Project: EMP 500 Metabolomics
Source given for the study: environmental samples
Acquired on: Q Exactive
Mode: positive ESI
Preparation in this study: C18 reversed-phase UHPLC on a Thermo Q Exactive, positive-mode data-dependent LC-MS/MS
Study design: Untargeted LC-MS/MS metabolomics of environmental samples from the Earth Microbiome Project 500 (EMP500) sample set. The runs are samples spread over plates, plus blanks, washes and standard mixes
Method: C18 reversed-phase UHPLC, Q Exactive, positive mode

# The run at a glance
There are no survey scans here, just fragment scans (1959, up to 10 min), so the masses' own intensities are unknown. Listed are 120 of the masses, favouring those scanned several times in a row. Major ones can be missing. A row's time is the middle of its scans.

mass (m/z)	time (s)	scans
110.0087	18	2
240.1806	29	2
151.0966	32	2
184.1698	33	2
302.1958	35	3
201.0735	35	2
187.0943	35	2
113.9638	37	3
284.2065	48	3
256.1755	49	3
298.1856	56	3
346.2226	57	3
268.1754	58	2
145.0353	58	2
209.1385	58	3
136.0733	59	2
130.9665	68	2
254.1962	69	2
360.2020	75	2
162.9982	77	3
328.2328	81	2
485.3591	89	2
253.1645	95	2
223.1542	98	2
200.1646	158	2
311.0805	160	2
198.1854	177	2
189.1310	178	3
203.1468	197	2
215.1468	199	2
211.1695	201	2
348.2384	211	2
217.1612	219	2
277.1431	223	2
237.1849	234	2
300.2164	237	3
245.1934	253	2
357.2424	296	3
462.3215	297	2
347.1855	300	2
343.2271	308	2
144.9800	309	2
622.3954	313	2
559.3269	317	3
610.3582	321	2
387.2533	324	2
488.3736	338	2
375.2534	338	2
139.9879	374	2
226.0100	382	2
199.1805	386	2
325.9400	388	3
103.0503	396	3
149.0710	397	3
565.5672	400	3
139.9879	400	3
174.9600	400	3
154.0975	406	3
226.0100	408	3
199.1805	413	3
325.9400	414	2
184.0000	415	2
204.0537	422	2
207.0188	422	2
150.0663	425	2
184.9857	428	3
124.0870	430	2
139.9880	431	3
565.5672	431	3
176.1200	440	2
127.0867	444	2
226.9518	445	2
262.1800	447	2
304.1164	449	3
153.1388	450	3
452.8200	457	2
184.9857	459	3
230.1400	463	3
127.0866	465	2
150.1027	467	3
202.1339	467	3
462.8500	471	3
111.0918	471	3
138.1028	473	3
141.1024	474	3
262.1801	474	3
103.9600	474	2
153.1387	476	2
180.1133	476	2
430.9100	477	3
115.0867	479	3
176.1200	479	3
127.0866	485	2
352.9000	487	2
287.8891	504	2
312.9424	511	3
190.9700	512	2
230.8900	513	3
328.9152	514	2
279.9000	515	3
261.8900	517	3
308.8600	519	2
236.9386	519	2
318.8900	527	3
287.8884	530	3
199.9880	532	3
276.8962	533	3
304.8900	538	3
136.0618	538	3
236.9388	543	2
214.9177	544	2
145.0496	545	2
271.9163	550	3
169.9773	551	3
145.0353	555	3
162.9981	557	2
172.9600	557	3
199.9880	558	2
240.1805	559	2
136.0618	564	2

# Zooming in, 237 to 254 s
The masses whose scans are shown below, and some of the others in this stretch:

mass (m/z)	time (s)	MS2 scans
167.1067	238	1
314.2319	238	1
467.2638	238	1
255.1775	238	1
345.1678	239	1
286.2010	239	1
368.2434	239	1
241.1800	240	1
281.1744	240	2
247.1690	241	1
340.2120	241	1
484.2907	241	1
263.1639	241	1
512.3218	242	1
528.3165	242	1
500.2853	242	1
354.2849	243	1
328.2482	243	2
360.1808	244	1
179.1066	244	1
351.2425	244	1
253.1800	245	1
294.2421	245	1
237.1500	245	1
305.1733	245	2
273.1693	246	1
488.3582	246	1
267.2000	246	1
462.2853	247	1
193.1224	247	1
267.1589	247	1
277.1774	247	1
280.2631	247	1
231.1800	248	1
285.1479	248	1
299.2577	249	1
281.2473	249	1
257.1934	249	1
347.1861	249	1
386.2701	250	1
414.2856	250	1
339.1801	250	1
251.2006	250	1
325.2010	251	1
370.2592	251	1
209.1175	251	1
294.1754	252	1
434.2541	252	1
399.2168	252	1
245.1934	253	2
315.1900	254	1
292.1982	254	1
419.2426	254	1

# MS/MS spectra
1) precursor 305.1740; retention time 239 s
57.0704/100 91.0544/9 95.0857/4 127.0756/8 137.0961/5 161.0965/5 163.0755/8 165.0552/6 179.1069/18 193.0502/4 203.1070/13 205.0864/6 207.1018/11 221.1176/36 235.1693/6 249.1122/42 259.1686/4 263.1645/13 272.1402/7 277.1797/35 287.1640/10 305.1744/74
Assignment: Ion formula probably C16H26NaO4+. This ion alone may not settle the call. Confidence 0.88.
Peak assignments: 305.1744 C16H26NaO4+ precursor | 263.1645 C16H23O3+ | 235.1693 C15H23O2+ (CH3NaO2 lost) | 221.1176 C13H17O3+ | 207.1018 C12H15O3+ | 203.1070 C13H15O2+ | 179.1069 C11H15O2+ | 165.0552 C9H9O3+ | 163.0755 C10H11O2+ | 161.0965 C11H13O+ | 137.0961 C9H13O+ | 127.0756 C7H11O2+ | 95.0857 C7H11+ | 91.0544 C7H7+ | 57.0704 C4H9+

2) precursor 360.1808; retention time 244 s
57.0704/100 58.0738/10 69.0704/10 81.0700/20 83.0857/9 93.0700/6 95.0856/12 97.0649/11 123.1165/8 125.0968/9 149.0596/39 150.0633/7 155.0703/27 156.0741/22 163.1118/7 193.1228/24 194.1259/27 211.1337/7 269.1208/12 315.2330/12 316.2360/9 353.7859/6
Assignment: Ion formula probably C20H26NO5+. This scan alone may not settle the call. Confidence 0.78.
Peak assignments: 269.1208 C20H15N+• | 211.1337 C12H19O3+ | 193.1228 C12H17O2+ | 163.1118 C11H15O+ | 155.0703 C8H11O3+ | 149.0596 C9H9O2+ | 125.0968 C8H13O+ | 123.1165 C9H15+ | 97.0649 C6H9O+ | 95.0856 C7H11+ | 93.0700 C7H9+ | 83.0857 C6H11+ | 81.0700 C6H9+ | 69.0704 C5H9+ | 57.0704 C4H9+

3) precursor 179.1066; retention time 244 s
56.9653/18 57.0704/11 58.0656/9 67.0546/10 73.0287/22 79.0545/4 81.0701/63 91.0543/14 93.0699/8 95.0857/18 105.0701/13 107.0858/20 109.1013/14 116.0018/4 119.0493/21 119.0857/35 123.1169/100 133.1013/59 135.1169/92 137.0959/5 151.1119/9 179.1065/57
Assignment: Composition C11H15O2+; not identified further. Confidence 1.00.
Peak assignments: 179.1065 C11H15O2+ precursor | 151.1119 C10H15O+ (CO lost) | 137.0959 C9H13O+ (C2H2O lost) | 135.1169 C10H15+ (CO2 lost) | 133.1013 C10H13+ (CH2O2 lost) | 123.1169 C9H15+ (C2O2 lost) | 119.0857 C9H11+ (C2H4O2 lost) | 119.0493 C8H7O+ (C3H8O lost) | 109.1013 C8H13+ (C3H2O2 lost) | 107.0858 C8H11+ (C3H4O2 lost) | 105.0701 C8H9+ (C3H6O2 lost) | 95.0857 C7H11+ (C4H4O2 lost) | 93.0699 C7H9+ (C4H6O2 lost) | 91.0543 C7H7+ (C4H8O2 lost) | 81.0701 C6H9+ (C5H6O2 lost) | 79.0545 C6H7+ | 73.0287 C3H5O2+ | 67.0546 C5H7+ | 57.0704 C4H9+

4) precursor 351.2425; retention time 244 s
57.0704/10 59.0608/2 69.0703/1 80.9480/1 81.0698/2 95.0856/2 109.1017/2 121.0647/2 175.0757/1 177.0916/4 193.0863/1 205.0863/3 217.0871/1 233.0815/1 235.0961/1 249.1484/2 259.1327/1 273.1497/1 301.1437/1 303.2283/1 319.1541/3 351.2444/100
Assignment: Low-mass fragments fit 109.1017 C8H13+, 95.0856 C7H11+, 81.0698 C6H9+, 69.0703 C5H9+, 59.0608 C2H7N2+, 57.0704 C4H9+.

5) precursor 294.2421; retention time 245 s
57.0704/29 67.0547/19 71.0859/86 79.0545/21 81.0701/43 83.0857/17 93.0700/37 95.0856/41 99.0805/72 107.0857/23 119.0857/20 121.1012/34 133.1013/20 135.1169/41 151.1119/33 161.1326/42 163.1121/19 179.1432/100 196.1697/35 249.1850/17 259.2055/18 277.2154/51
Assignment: Composition C18H32NO2+; not identified further. Confidence 0.99.
Peak assignments: 277.2154 C18H29O2+ (NH3 lost) | 259.2055 C18H27O+ (H2O + NH3 lost) | 249.1850 C16H25O2+ (C2H7N lost) | 196.1697 C12H22NO+ (C6H10O lost) | 179.1432 C12H19O+ | 163.1121 C11H15O+ | 161.1326 C12H17+ | 151.1119 C10H15O+ | 135.1169 C10H15+ | 133.1013 C10H13+ | 121.1012 C9H13+ | 119.0857 C9H11+ | 107.0857 C8H11+ | 99.0805 C6H11O+ | 95.0856 C7H11+ | 93.0700 C7H9+ | 83.0857 C6H11+ | 81.0701 C6H9+ | 79.0545 C6H7+ | 71.0859 C5H11+ | 67.0547 C5H7+ | 57.0704 C4H9+

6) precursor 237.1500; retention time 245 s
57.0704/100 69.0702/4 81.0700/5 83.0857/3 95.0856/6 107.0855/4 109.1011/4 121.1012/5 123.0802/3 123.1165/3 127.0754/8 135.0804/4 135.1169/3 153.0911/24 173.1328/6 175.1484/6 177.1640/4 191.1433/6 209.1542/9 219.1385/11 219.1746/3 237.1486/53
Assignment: Composition C14H21O3+; not identified further. Confidence 0.99.
Peak assignments: 237.1486 C14H21O3+ precursor | 219.1385 C14H19O2+ (H2O lost) | 209.1542 C13H21O2+ (CO lost) | 191.1433 C13H19O+ (CH2O2 lost) | 175.1484 C13H19+ (CH2O3 lost) | 173.1328 C13H17+ (CH2O2 + H2O lost) | 153.0911 C9H13O2+ (C5H8O lost) | 135.0804 C9H11O+ | 127.0754 C7H11O2+ | 121.1012 C9H13+ | 107.0855 C8H11+ | 95.0856 C7H11+ | 81.0700 C6H9+ | 57.0704 C4H9+

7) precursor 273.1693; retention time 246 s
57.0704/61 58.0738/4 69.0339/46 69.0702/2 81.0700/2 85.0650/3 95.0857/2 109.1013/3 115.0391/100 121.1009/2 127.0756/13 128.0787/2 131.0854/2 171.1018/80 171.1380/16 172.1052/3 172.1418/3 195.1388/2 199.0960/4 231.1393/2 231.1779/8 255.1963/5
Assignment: [M+H]+ of C14H24O5; best candidate, uncertain: dibutyl oxolane-2,5-dicarboxylate, CCCCOC(=O)C1CCC(C(=O)OCCCC)O1. Confidence 0.52.
Peak assignments: 171.1380 C10H19O2+ | 171.1018 C9H15O3+ | 127.0756 C7H11O2+ | 115.0391 C5H7O3+ | 69.0339 C4H5O+ | 57.0704 C4H9+
Structure candidates for C14H24O5 [M+H]+, most likely first: dibutyl oxolane-2,5-dicarboxylate, CCCCOC(=O)C1CCC(C(=O)OCCCC)O1, p=52% | bis(2-methylpropyl) oxolane-2,5-dicarboxylate, CC(C)COC(=O)C1CCC(C(=O)OCC(C)C)O1, p=6% | other, p=42%

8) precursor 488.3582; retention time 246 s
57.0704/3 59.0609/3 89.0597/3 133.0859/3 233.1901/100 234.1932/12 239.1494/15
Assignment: Ion formula probably C26H50NO7+. Confidence 0.63.
Peak assignments: 239.1494 C10H23O6+ | 233.1901 C16H25O+
Structure candidates for C26H46O7 [M+NH4]+, most likely first: CC(C)(C)CC(C)(C)c1ccc(OCCOCCOCCOCCOCCOCCO)cc1, p=16% | other, p=84%

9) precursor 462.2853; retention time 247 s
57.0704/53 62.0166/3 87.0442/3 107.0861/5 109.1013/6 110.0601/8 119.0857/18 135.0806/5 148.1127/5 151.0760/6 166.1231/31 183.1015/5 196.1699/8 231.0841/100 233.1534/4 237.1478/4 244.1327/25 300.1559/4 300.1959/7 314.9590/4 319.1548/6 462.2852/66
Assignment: Composition C26H40NO6+; not identified further. This scan alone may not settle the call. Confidence 0.95.
Peak assignments: 462.2852 C26H40NO6+ precursor | 319.1548 C18H23O5+ | 300.1959 C19H26NO2+ | 244.1327 C15H18NO2+ | 237.1478 C14H21O3+ | 233.1534 C15H21O2+ | 196.1699 C12H22NO+ | 183.1015 C10H15O3+ | 166.1231 C10H16NO+ | 151.0760 C9H11O2+ | 148.1127 C10H14N+ | 135.0806 C9H11O+ | 119.0857 C9H11+ | 110.0601 C6H8NO+ | 109.1013 C8H13+ | 107.0861 C8H11+ | 57.0704 C4H9+

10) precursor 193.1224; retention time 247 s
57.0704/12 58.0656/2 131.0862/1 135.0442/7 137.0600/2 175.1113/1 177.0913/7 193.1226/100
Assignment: Composition C12H17O2+; not identified further. Confidence 1.00.
Peak assignments: 193.1226 C12H17O2+ precursor | 177.0913 C11H13O2+ (CH4 lost) | 175.1113 C12H15O+ (H2O lost) | 137.0600 C8H9O2+ (C4H8 lost) | 135.0442 C8H7O2+ (C4H10 lost) | 131.0862 C10H11+ (C2H6O2 lost) | 57.0704 C4H9+

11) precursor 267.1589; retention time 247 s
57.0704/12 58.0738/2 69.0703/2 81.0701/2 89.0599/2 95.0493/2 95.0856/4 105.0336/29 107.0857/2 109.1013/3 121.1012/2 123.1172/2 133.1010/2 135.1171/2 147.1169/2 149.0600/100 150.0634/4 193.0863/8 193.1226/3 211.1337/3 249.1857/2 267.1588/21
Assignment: [M+H]+ of C15H22O4; best candidate, uncertain: 2-(2-butoxyethoxy)ethyl benzoate, CCCCOCCOCCOC(=O)c1ccccc1. Confidence 0.67.
Peak assignments: 267.1588 C15H23O4+ precursor | 193.0863 C11H13O3+ (C4H10O lost) | 149.0600 C9H9O2+ | 105.0336 C7H5O+ | 57.0704 C4H9+
Structure candidates for C15H22O4 [M+H]+, most likely first: 2-(2-butoxyethoxy)ethyl benzoate, CCCCOCCOCCOC(=O)c1ccccc1, p=67% | other, p=33%

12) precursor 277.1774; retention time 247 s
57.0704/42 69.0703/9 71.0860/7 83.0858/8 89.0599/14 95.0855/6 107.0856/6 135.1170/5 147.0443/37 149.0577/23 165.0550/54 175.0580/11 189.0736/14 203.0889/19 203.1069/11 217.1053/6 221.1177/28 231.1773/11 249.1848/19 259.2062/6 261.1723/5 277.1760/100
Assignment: Composition C15H26NaO3+; not identified further. This ion alone may not settle the call.

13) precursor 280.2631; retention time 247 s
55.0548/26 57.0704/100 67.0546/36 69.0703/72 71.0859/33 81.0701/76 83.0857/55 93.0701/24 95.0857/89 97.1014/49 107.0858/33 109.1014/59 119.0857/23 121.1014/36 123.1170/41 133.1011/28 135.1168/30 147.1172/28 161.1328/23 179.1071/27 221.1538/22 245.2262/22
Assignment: Composition C18H34NO+; not identified further. Confidence 1.00.
Peak assignments: 245.2262 C18H29+ (H2O + NH3 lost) | 147.1172 C11H15+ | 135.1168 C10H15+ | 133.1011 C10H13+ | 123.1170 C9H15+ | 121.1014 C9H13+ | 119.0857 C9H11+ | 109.1014 C8H13+ | 107.0858 C8H11+ | 97.1014 C7H13+ | 95.0857 C7H11+ | 93.0701 C7H9+ | 83.0857 C6H11+ | 81.0701 C6H9+ | 71.0859 C5H11+ | 69.0703 C5H9+ | 67.0546 C5H7+ | 57.0704 C4H9+ | 55.0548 C4H7+

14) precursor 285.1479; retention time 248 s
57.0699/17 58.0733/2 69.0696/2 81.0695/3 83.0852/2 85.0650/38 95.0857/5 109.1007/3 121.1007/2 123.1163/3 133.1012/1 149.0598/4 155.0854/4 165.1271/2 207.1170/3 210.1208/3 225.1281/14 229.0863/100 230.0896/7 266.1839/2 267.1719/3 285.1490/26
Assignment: Ion formula probably C18H21O3+. Confidence 0.72.
Peak assignments: 285.1490 C18H21O3+ precursor | 229.0863 C14H13O3+ (C4H8 lost) | 225.1281 C16H17O+ (C2H4O2 lost) | 149.0598 C9H9O2+ | 95.0857 C7H11+ | 85.0650 C5H9O+ | 57.0699 C4H9+

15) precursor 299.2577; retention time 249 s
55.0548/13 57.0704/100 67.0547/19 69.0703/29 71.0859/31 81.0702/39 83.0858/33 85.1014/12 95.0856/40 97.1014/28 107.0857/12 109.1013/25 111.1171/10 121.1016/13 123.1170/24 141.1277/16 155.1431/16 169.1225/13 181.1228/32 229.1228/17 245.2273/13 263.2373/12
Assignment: Composition C18H35O3+; not identified further. Confidence 1.00. Likely class: Fatty Acyls.
Peak assignments: 263.2373 C18H31O+ (2 H2O lost) | 245.2273 C18H29+ (3 H2O lost) | 169.1225 C10H17O2+ | 155.1431 C10H19O+ | 141.1277 C9H17O+ | 123.1170 C9H15+ | 121.1016 C9H13+ | 111.1171 C8H15+ | 109.1013 C8H13+ | 107.0857 C8H11+ | 97.1014 C7H13+ | 95.0856 C7H11+ | 85.1014 C6H13+ | 83.0858 C6H11+ | 81.0702 C6H9+ | 71.0859 C5H11+ | 69.0703 C5H9+ | 67.0547 C5H7+ | 57.0704 C4H9+ | 55.0548 C4H7+

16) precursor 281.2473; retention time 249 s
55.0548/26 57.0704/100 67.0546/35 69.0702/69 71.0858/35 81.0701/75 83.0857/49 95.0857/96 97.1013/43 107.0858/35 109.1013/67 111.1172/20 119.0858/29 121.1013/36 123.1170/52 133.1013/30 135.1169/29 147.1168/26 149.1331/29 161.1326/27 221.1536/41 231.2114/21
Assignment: Composition C18H33O2+; not identified further. Confidence 1.00.
Peak assignments: 231.2114 C17H27+ | 149.1331 C11H17+ | 147.1168 C11H15+ | 135.1169 C10H15+ | 133.1013 C10H13+ | 123.1170 C9H15+ | 121.1013 C9H13+ | 119.0858 C9H11+ | 111.1172 C8H15+ | 109.1013 C8H13+ | 107.0858 C8H11+ | 97.1013 C7H13+ | 95.0857 C7H11+ | 83.0857 C6H11+ | 81.0701 C6H9+ | 71.0858 C5H11+ | 69.0702 C5H9+ | 67.0546 C5H7+ | 57.0704 C4H9+ | 55.0548 C4H7+

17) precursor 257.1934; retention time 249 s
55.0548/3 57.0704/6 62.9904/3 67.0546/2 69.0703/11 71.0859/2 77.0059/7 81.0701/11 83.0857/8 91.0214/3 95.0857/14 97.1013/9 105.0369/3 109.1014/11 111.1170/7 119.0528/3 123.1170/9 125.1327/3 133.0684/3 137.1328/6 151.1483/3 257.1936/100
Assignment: Candidate ion formulas, none certain: C15H29OS+, score 0.89. If C15H29OS+: fragments: 151.1483 C11H19+, 137.1328 C10H17+, 133.0684 C6H13OS+, 125.1327 C9H17+, 123.1170 C9H15+, 119.0528 C5H11OS+, 111.1170 C8H15+, 109.1014 C8H13+, 105.0369 C4H9OS+, 97.1013 C7H13+, 95.0857 C7H11+, 91.0214 C3H7OS+, 83.0857 C6H11+, 81.0701 C6H9+, 77.0059 C2H5OS+, 71.0859 C5H11+, 69.0703 C5H9+, 67.0546 C5H7+, 62.9904 CH3OS+, 57.0704 C4H9+, 55.0548 C4H7+.

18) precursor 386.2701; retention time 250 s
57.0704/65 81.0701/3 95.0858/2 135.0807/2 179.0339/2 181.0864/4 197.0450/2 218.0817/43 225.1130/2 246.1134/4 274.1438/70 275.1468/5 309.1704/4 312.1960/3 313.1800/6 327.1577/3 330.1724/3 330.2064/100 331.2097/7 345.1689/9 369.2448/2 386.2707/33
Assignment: Likely formula C24H35NO3 ([M+H]+, ion C24H36NO3+). Confidence 0.94.
Peak assignments: 386.2707 C24H36NO3+ precursor | 330.2064 C20H28NO3+ (C4H8 lost) | 313.1800 C20H25O3+ (C4H11N lost) | 274.1438 C16H20NO3+ | 218.0817 C12H12NO3+ | 181.0864 C10H13O3+ | 57.0704 C4H9+

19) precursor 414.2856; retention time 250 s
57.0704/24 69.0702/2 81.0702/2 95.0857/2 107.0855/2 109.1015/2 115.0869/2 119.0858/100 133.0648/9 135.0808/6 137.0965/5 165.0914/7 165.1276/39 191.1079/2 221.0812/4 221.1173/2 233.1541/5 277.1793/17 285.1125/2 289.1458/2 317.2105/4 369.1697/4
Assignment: Likely formula C22H36O6 ([M+NH4]+, ion C22H40NO6+). Confidence 0.84.
Peak assignments: 317.2105 C20H29O3+ | 165.1276 C11H17O+ | 165.0914 C10H13O2+ | 137.0965 C9H13O+ | 135.0808 C9H11O+ | 133.0648 C9H9O+ | 119.0858 C9H11+ | 57.0704 C4H9+

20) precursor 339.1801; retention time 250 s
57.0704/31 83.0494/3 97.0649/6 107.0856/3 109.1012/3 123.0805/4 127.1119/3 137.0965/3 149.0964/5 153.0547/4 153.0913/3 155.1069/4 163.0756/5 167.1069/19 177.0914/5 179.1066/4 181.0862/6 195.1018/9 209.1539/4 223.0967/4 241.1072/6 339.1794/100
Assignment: Composition C18H27O6+; not identified further. Confidence 0.91.
Peak assignments: 339.1794 C18H27O6+ precursor | 241.1072 C12H17O5+ (C6H10O lost) | 223.0967 C12H15O4+ | 209.1539 C13H21O2+ | 195.1018 C11H15O3+ | 181.0862 C10H13O3+ | 179.1066 C11H15O2+ | 177.0914 C11H13O2+ | 167.1069 C10H15O2+ | 163.0756 C10H11O2+ | 155.1069 C9H15O2+ | 153.0913 C9H13O2+ | 153.0547 C8H9O3+ | 149.0964 C10H13O+ | 137.0965 C9H13O+ | 127.1119 C8H15O+ | 123.0805 C8H11O+ | 109.1012 C8H13+ | 107.0856 C8H11+ | 97.0649 C6H9O+ | 83.0494 C5H7O+ | 57.0704 C4H9+

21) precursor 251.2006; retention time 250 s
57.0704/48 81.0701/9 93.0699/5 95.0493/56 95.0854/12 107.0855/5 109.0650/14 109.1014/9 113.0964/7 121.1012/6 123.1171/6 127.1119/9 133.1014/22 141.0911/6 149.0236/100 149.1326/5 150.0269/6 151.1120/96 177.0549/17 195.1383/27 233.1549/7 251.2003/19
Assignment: Likely formula C16H26O2 ([M+H]+, ion C16H27O2+). Confidence 0.87.
Peak assignments: 251.2003 C16H27O2+ precursor | 195.1383 C12H19O2+ (C4H8 lost) | 151.1120 C10H15O+ | 149.1326 C11H17+ | 141.0911 C8H13O2+ | 133.1014 C10H13+ | 127.1119 C8H15O+ | 123.1171 C9H15+ | 121.1012 C9H13+ | 113.0964 C7H13O+ | 109.1014 C8H13+ | 109.0650 C7H9O+ | 107.0855 C8H11+ | 95.0854 C7H11+ | 95.0493 C6H7O+ | 93.0699 C7H9+ | 81.0701 C6H9+ | 57.0704 C4H9+

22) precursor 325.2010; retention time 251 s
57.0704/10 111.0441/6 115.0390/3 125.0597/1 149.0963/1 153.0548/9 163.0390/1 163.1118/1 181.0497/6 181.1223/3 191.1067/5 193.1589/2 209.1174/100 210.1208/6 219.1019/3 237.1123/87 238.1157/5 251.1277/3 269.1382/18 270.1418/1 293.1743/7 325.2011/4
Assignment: Likely formula C18H28O5 ([M+H]+, ion C18H29O5+). Confidence 0.84.
Peak assignments: 325.2011 C18H29O5+ precursor | 293.1743 C17H25O4+ (CH4O lost) | 269.1382 C14H21O5+ (C4H8 lost) | 237.1123 C13H17O4+ (C5H12O lost) | 209.1174 C12H17O3+ | 191.1067 C12H15O2+ | 181.0497 C9H9O4+ | 153.0548 C8H9O3+ | 111.0441 C6H7O2+ | 57.0704 C4H9+

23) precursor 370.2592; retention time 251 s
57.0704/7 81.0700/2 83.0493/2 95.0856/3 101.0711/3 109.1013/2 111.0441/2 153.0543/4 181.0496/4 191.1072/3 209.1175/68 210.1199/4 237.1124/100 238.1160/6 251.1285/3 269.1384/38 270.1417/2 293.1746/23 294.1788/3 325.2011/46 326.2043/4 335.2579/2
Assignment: Ion formula probably C20H36NO5+. Confidence 0.60.
Peak assignments: 325.2011 C18H29O5+ (C2H7N lost) | 293.1746 C17H25O4+ | 269.1384 C14H21O5+ | 209.1175 C12H17O3+ | 57.0704 C4H9+

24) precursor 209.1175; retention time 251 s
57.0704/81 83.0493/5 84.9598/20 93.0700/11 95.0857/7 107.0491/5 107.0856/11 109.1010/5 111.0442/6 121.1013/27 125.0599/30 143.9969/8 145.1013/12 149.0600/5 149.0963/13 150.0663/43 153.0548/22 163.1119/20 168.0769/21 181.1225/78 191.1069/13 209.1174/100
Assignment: Composition C12H17O3+; not identified further. Confidence 1.00.
Peak assignments: 209.1174 C12H17O3+ precursor | 191.1069 C12H15O2+ (H2O lost) | 181.1225 C11H17O2+ (CO lost) | 163.1119 C11H15O+ (CH2O2 lost) | 153.0548 C8H9O3+ (C4H8 lost) | 149.0963 C10H13O+ (C2H4O2 lost) | 149.0600 C9H9O2+ (C3H8O lost) | 145.1013 C11H13+ (CH2O2 + H2O lost) | 125.0599 C7H9O2+ (C5H8O lost) | 121.1013 C9H13+ (C3H4O3 lost) | 111.0442 C6H7O2+ (C6H10O lost) | 109.1010 C8H13+ | 107.0856 C8H11+ | 107.0491 C7H7O+ | 95.0857 C7H11+ | 93.0700 C7H9+ | 83.0493 C5H7O+ | 57.0704 C4H9+

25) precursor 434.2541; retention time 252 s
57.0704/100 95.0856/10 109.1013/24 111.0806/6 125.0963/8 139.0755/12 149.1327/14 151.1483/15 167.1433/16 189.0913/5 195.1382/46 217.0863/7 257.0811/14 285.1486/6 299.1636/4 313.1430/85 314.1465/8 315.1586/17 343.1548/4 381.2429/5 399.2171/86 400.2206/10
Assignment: Likely formula C24H32O6 ([M+NH4]+, ion C24H36NO6+). Confidence 0.90.
Peak assignments: 399.2171 C24H31O5+ (H2O + NH3 lost) | 315.1586 C19H23O4+ | 285.1486 C18H21O3+ | 217.0863 C13H13O3+ | 195.1382 C12H19O2+ | 189.0913 C12H13O2+ | 167.1433 C11H19O+ | 151.1483 C11H19+ | 149.1327 C11H17+ | 139.0755 C8H11O2+ | 125.0963 C8H13O+ | 111.0806 C7H11O+ | 109.1013 C8H13+ | 95.0856 C7H11+ | 57.0704 C4H9+

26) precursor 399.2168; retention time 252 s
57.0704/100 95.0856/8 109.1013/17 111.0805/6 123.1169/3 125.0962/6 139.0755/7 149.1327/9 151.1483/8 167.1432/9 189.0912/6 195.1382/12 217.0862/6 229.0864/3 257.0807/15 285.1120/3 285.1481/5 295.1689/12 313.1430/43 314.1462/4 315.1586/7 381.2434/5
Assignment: Appears at about the same time as scan 25, and the two masses fit one molecule, C24H32O6, as [M+NH4]+ there and [M+H-H2O]+ here. The ion is then C24H31O5+.
Peak assignments: 315.1586 C19H23O4+ (C5H8O lost) | 313.1430 C19H21O4+ (C5H10O lost) | 295.1689 C20H23O2+ | 285.1481 C18H21O3+ | 257.0807 C15H13O4+ | 217.0862 C13H13O3+ | 195.1382 C12H19O2+ | 189.0912 C12H13O2+ | 167.1432 C11H19O+ | 151.1483 C11H19+ | 149.1327 C11H17+ | 139.0755 C8H11O2+ | 125.0962 C8H13O+ | 111.0805 C7H11O+ | 109.1013 C8H13+ | 95.0856 C7H11+ | 57.0704 C4H9+

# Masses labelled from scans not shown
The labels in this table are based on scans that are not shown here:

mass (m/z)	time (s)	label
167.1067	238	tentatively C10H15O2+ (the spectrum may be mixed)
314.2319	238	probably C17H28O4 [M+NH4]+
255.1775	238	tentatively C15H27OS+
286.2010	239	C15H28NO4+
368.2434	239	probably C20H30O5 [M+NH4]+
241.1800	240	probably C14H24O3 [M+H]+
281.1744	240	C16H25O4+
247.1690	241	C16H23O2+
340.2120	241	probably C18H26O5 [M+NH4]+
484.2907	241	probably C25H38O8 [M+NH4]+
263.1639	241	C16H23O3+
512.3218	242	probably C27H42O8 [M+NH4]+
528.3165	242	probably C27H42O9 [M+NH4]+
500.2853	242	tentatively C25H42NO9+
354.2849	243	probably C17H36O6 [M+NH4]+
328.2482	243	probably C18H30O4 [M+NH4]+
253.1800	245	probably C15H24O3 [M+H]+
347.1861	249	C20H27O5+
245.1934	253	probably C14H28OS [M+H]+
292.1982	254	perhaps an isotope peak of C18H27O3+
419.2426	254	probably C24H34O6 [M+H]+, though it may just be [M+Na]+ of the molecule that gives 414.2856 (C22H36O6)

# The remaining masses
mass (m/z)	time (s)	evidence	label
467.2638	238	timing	probably [M+H]+ of the molecule that gives 484.2907 (C25H38O8)
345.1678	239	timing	probably [M+Na]+ of the molecule that gives 340.2120 (C18H26O5)
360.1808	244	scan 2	tentatively C20H26NO5+
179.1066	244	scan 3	C11H15O2+
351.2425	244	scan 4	unknown
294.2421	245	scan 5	C18H32NO2+
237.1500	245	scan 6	C14H21O3+
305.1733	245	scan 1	tentatively C16H26NaO4+
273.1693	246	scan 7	tentatively dibutyl oxolane-2,5-dicarboxylate, C14H24O5 [M+H]+
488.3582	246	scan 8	tentatively C26H50NO7+
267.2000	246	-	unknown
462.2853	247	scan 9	probably C26H40NO6+
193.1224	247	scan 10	C12H17O2+
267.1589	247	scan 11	tentatively 2-(2-butoxyethoxy)ethyl benzoate, C15H22O4 [M+H]+, usually a lab contaminant
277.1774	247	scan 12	probably C15H26NaO3+
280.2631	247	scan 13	C18H34NO+
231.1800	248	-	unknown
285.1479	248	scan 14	tentatively C18H21O3+
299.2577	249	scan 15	C18H35O3+
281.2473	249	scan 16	C18H33O2+
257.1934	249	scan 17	unknown
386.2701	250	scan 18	probably C24H35NO3 [M+H]+
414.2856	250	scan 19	probably C22H36O6 [M+NH4]+
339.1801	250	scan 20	C18H27O6+
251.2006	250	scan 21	probably C16H26O2 [M+H]+
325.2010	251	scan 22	probably C18H28O5 [M+H]+
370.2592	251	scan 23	tentatively C20H36NO5+
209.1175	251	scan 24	C12H17O3+
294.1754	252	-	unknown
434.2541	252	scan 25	probably C24H32O6 [M+NH4]+
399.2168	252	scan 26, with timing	probably [M+H-H2O]+ of the molecule that gives 434.2541 (C24H32O6)
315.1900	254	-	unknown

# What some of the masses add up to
- At 241 s, 2 masses probably come from one molecule, C18H26O5: 340.2120 [M+NH4]+ and 345.1678 [M+Na]+.
- At 241 s, 2 masses probably come from one molecule, C25H38O8: 484.2907 [M+NH4]+ and 467.2638 [M+H]+.
- At 252 s, 2 masses probably come from one molecule, C24H32O6: 434.2541 [M+NH4]+ and 399.2168 [M+H-H2O]+.